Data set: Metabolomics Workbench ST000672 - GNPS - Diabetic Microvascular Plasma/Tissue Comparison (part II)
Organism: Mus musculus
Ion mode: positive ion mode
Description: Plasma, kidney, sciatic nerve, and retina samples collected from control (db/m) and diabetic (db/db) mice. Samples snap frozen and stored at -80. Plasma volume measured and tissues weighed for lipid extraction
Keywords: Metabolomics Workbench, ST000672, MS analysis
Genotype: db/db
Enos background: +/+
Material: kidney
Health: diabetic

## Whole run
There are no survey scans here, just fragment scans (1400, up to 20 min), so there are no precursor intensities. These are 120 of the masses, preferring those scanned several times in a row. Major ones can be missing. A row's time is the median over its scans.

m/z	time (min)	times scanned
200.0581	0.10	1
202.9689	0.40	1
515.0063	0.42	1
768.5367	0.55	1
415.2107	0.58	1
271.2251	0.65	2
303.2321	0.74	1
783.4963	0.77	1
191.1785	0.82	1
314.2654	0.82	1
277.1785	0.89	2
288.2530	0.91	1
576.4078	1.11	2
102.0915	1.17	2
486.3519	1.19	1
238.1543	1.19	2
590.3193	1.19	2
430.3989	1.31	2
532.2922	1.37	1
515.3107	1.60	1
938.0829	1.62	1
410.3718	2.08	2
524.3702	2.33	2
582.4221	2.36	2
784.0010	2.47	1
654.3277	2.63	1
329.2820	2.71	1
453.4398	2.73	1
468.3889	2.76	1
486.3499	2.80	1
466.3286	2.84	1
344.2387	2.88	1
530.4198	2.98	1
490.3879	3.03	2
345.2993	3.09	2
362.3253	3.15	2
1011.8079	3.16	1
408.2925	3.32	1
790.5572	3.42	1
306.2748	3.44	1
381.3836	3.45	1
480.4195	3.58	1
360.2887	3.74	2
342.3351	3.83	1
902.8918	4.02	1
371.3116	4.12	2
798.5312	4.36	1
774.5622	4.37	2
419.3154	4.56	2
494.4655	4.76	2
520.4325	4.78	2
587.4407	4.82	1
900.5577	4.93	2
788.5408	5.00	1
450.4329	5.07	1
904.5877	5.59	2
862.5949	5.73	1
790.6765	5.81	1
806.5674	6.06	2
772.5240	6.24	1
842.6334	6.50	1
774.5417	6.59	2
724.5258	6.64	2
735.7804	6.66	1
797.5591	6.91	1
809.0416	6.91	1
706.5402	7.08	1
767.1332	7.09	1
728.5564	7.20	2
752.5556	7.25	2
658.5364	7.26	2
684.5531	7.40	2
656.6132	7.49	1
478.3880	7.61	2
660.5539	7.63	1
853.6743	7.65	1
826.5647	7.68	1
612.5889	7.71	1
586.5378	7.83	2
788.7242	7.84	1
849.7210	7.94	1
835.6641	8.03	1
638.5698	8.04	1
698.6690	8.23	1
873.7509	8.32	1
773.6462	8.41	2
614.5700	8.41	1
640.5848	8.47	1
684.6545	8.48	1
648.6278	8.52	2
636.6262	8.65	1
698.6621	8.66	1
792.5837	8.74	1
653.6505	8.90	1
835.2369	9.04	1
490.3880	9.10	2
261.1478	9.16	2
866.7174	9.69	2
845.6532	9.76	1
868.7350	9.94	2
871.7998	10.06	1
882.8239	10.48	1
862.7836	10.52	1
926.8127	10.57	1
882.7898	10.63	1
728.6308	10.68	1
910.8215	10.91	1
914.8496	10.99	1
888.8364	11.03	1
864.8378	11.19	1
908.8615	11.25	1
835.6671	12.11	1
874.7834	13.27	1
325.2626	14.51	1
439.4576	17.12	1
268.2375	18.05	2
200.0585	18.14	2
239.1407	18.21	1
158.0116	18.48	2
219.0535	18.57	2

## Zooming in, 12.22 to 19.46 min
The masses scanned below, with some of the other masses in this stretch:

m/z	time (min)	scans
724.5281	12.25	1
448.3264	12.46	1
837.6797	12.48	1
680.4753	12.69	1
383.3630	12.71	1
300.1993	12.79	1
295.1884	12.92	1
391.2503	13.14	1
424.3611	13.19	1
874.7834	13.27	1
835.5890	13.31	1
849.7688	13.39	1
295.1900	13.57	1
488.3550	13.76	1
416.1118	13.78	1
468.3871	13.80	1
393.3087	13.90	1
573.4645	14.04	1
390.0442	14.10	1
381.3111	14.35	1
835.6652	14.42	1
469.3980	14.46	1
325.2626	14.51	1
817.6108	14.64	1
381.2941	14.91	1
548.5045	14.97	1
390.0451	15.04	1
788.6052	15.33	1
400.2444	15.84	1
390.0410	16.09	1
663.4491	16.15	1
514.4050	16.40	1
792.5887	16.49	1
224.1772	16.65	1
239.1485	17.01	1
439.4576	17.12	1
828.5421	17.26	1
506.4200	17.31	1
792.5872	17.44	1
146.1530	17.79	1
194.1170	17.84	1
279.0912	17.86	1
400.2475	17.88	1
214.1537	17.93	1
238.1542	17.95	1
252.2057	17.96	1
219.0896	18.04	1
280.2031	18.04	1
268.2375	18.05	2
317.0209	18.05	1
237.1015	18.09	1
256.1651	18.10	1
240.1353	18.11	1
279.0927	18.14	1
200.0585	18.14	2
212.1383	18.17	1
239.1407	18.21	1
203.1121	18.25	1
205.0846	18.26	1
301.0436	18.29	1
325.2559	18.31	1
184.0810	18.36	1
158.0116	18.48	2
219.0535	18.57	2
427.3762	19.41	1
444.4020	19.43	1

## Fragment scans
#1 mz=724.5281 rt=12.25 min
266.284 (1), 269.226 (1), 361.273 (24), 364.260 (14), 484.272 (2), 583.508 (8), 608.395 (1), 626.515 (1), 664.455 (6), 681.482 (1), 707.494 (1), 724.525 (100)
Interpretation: Tentatively the lipid PE O-36:5 (C41H74NO7P, [M+H]+).
Peak formulas, by exact mass: 724.525: precursor; 681.482: C39H70O7P+ (loss of C2H5N); 583.508: C39H67O3+; 364.260: C18H39NO4P+; 361.273: C23H37O3+; 269.226: C20H29+; 266.284: C18H36N+

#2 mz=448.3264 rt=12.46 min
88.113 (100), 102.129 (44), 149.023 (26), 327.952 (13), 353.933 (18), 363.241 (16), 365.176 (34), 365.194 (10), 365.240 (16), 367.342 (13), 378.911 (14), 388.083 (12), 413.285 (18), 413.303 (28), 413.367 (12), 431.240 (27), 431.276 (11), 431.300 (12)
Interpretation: Mass differences fit NH3 to 431.300. Low-mass fragments fit 88.113 C5H14N+.

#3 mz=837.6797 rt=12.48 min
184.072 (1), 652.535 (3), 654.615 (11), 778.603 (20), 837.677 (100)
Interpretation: Composition C47H95N2NaO6P+; not identified further.

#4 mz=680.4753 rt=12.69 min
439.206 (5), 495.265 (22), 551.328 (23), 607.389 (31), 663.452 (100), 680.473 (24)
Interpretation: [M+NH4]+ of C42H63O4P; probably Tris(2,4-di-tert-butylphenyl)phosphate, CC(C)(C)c1ccc(OP(=O)(Oc2ccc(C(C)(C)C)cc2C(C)(C)C)Oc2ccc(C(C)(C)C)cc2C(C)(C)C)c(C(C)(C)C)c1 or a near isomer.
Ranked candidates for C42H63O4P [M+NH4]+: Tris(2,4-di-tert-butylphenyl)phosphate, CC(C)(C)c1ccc(OP(=O)(Oc2ccc(C(C)(C)C)cc2C(C)(C)C)Oc2ccc(C(C)(C)C)cc2C(C)(C)C)c(C(C)(C)C)c1 (36%); tris(3,5-ditert-butylphenyl) phosphate, CC(C)(C)c1cc(OP(=O)(Oc2cc(C(C)(C)C)cc(C(C)(C)C)c2)Oc2cc(C(C)(C)C)cc(C(C)(C)C)c2)cc(C(C)(C)C)c1 (4%); something else (60%)
Peak formulas, by exact mass: 680.473: precursor; 663.452: C42H64O4P+ (loss of NH3); 607.389: C38H56O4P+ (loss of C4H11N); 551.328: C34H48O4P+; 495.265: C30H40O4P+; 439.206: C26H32O4P+

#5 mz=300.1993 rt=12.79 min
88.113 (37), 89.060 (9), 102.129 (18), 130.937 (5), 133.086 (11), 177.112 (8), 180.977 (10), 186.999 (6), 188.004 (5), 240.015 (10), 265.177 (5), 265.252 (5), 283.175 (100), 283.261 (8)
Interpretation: Mass differences fit NH3 to 283.175. Low-mass fragments fit 89.060 C4H9O2+, 88.113 C5H14N+.

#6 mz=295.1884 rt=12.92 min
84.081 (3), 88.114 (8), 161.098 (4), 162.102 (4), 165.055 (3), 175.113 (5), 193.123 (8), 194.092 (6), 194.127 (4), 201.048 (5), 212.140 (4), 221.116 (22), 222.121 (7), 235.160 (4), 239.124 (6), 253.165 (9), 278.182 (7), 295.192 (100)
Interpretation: Low-mass fragments fit 84.081 C5H10N+.

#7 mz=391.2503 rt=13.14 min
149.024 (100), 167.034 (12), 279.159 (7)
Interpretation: Tentative formulas, best first: C20H39O5S+ 0.19.

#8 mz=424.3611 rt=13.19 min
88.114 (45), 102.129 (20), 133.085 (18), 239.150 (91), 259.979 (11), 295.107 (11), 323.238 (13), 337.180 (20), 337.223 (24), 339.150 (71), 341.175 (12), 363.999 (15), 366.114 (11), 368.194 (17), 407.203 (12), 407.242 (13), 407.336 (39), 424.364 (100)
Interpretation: Mass differences fit NH3 to 407.336. Low-mass fragments fit 102.129 C6H16N+.

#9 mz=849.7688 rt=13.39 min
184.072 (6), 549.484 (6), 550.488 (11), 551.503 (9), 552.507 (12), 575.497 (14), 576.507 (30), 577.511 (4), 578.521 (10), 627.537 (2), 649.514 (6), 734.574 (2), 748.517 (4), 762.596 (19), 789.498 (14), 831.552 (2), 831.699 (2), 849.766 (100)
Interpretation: Ion formula probably C53H102NO6+. The selected precursor is its M+1 isotope peak.

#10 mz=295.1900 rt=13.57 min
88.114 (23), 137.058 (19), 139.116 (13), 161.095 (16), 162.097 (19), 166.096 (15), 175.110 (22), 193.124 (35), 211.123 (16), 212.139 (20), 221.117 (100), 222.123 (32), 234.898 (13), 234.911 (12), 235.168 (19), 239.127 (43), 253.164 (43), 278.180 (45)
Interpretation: Not annotated.

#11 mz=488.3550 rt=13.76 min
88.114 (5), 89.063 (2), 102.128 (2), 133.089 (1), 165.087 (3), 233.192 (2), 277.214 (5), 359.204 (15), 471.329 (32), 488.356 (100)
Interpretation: Mass differences fit NH3 to 471.329. Low-mass fragments fit 102.128 C6H16N+.

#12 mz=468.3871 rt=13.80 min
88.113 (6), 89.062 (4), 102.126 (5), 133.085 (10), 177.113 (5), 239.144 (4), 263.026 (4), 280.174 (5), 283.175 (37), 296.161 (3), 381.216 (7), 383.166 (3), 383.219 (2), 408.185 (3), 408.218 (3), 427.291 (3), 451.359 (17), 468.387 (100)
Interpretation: Ion formula probably C24H54NO7+. This spectrum alone may not be enough to confirm it.

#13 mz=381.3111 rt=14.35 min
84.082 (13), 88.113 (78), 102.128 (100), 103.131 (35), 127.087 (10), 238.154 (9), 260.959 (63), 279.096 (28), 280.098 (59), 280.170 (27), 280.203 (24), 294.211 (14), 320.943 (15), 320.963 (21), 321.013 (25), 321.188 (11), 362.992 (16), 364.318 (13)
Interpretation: Low-mass fragments fit 102.128 C6H16N+, 88.113 C5H14N+.

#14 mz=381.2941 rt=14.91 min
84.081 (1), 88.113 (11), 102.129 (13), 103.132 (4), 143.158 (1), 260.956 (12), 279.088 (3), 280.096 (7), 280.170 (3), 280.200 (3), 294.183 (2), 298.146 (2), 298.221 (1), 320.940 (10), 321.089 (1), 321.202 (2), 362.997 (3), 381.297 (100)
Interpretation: Low-mass fragments fit 102.129 C6H16N+, 84.081 C5H10N+.

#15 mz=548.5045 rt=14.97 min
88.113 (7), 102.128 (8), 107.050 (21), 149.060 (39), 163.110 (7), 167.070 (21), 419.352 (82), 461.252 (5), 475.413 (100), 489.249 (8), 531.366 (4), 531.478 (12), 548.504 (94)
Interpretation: [M+NH4]+ of C35H62O3; probably Irganox 1076, CCCCCCCCCCCCCCCCCCOC(=O)CCc1cc(C(C)(C)C)c(O)c(C(C)(C)C)c1 or a near isomer.
Ranked candidates for C35H62O3 [M+NH4]+: Irganox 1076, CCCCCCCCCCCCCCCCCCOC(=O)CCc1cc(C(C)(C)C)c(O)c(C(C)(C)C)c1 (41%); something else (59%)
Peak formulas, by exact mass: 548.504: precursor; 531.478: C35H63O3+ (loss of NH3); 475.413: C31H55O3+ (loss of C4H11N); 419.352: C27H47O3+; 167.070: C9H11O3+; 149.060: C9H9O2+; 107.050: C7H7O+

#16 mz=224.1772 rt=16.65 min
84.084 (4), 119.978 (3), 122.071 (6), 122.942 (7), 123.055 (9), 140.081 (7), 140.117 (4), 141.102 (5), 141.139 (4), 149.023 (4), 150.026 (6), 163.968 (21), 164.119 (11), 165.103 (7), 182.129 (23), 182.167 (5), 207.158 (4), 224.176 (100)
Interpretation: Mass differences fit C2H2O to 182.167. Low-mass fragments fit 141.139 C8H17N2+, 122.071 C6H8N3+.

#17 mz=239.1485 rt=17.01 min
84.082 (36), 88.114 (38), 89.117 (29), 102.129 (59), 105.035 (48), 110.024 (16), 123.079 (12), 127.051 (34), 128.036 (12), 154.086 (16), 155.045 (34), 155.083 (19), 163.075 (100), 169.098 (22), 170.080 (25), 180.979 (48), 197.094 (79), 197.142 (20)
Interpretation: Low-mass fragments fit 102.129 C6H16N+, 84.082 C5H10N+. Often a marker: 84.082 (lysine or pipecolate immonium); isomers are possible.

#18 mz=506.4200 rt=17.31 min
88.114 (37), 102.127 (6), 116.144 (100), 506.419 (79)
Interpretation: Low-mass fragments fit 116.144 C7H18N+, 102.127 C6H16N+.

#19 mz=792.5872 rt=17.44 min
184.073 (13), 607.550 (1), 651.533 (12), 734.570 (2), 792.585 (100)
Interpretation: C46H83NO7P+; most likely C46H82NO7P as [M+H]+. No structure assigned. Likely class: Glycerophospholipids.
Peak formulas, by exact mass: 792.585: precursor; 184.073: C5H15NO4P+

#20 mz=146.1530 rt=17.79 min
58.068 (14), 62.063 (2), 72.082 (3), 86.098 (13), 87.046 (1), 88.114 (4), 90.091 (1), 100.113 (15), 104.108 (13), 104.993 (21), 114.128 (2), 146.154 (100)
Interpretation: Ion formula probably C8H20NO+. This spectrum alone may not be enough to confirm it.

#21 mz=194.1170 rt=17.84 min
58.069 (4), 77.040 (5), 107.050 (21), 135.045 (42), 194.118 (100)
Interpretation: Composition C11H16NO2+; not identified further.
Peak formulas, by exact mass: 194.118: precursor; 135.045: C8H7O2+ (loss of C3H9N); 107.050: C7H7O+ (loss of C4H9NO)

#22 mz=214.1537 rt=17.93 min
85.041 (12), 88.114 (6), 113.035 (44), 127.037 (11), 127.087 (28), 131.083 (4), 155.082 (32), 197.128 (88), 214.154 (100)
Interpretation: Ion formula probably C10H20N3O2+.
Peak formulas, by exact mass: 214.154: precursor; 197.128: C10H17N2O2+ (loss of NH3); 155.082: C7H11N2O2+ (loss of C3H9N); 131.083: C5H11N2O2+ (loss of C5H9N); 127.087: C6H11N2O+ (loss of C4H9NO); 113.035: C4H5N2O2+; 85.041: C3H5N2O+

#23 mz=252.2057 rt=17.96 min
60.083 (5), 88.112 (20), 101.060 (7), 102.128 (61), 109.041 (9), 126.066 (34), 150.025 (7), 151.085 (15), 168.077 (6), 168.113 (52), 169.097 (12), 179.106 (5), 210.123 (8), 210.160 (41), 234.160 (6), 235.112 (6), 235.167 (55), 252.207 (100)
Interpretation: Tentative formulas, best first: C14H26N3O+ 0.38. Mass differences fit C3H6 to 210.160. Low-mass fragments fit 102.128 C6H16N+, 88.112 C5H14N+.

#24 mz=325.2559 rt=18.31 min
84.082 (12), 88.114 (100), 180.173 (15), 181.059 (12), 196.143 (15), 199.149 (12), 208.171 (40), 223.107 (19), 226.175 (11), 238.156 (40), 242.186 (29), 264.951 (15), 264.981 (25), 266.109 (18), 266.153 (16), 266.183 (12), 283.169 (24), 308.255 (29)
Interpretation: Mass differences fit C3H9N to 266.183. Low-mass fragments fit 84.082 C5H10N+.

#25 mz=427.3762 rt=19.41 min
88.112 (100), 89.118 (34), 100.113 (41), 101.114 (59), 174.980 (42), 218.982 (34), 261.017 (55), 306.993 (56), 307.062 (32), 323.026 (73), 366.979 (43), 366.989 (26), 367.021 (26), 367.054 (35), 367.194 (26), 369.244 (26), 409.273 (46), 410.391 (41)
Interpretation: Low-mass fragments fit 100.113 C6H14N+, 88.112 C5H14N+.

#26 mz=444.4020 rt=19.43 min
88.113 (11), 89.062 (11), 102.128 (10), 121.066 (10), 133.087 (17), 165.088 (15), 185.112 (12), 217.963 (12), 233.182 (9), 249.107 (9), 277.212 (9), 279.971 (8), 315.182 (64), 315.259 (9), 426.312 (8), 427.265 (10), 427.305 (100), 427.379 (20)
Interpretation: Mass differences fit NH3 to 427.379. Low-mass fragments fit 133.087 C6H13O3+, 121.066 C8H9O+, 102.128 C6H16N+, 88.113 C5H14N+. Often a marker: 133.087 (polyethylene glycol unit); isomers are possible.

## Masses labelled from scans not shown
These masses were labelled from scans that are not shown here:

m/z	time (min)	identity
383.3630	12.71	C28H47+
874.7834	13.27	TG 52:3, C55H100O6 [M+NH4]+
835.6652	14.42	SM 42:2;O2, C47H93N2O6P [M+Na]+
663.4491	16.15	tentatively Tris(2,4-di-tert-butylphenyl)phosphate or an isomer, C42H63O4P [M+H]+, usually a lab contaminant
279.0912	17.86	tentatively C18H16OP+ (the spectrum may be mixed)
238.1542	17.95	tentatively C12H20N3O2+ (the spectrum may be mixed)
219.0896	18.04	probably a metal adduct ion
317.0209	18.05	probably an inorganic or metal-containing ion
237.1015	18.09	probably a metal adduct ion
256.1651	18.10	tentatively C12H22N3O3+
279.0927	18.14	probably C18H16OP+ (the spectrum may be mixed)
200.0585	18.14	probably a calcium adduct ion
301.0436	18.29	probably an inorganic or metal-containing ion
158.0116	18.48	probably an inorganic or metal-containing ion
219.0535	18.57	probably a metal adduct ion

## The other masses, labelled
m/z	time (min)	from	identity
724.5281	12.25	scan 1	tentatively PE O-36:5, C41H74NO7P [M+H]+
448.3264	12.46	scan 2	no label
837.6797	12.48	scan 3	probably C47H95N2NaO6P+
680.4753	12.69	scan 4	likely Tris(2,4-di-tert-butylphenyl)phosphate or an isomer, C42H63O4P [M+NH4]+, usually a lab contaminant
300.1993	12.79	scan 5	no label
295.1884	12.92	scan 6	no label
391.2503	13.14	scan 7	no label
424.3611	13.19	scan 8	no label
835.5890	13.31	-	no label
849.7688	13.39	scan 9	perhaps an isotope peak of C53H102NO6+
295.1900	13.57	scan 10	no label
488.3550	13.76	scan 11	no label
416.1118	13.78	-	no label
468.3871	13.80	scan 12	tentatively C24H54NO7+
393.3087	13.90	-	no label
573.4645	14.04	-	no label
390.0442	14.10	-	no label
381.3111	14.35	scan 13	no label
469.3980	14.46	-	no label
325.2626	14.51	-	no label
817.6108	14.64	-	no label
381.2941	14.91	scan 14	no label
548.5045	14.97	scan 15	likely Irganox 1076 or an isomer, C35H62O3 [M+NH4]+, usually a lab contaminant
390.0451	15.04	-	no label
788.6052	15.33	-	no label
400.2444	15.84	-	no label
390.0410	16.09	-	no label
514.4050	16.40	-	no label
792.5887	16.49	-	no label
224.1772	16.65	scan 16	no label
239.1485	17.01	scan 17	no label
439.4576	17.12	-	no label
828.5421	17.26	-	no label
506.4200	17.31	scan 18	no label
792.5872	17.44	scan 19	probably C46H82NO7P [M+H]+
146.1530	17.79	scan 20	tentatively C8H20NO+
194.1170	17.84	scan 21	C11H16NO2+
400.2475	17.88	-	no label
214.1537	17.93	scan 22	tentatively C10H20N3O2+
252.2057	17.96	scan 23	no label
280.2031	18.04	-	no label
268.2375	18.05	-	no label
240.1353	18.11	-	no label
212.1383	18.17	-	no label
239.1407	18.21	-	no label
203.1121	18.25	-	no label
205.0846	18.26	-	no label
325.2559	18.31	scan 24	no label
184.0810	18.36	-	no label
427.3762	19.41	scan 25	no label
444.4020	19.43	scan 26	no label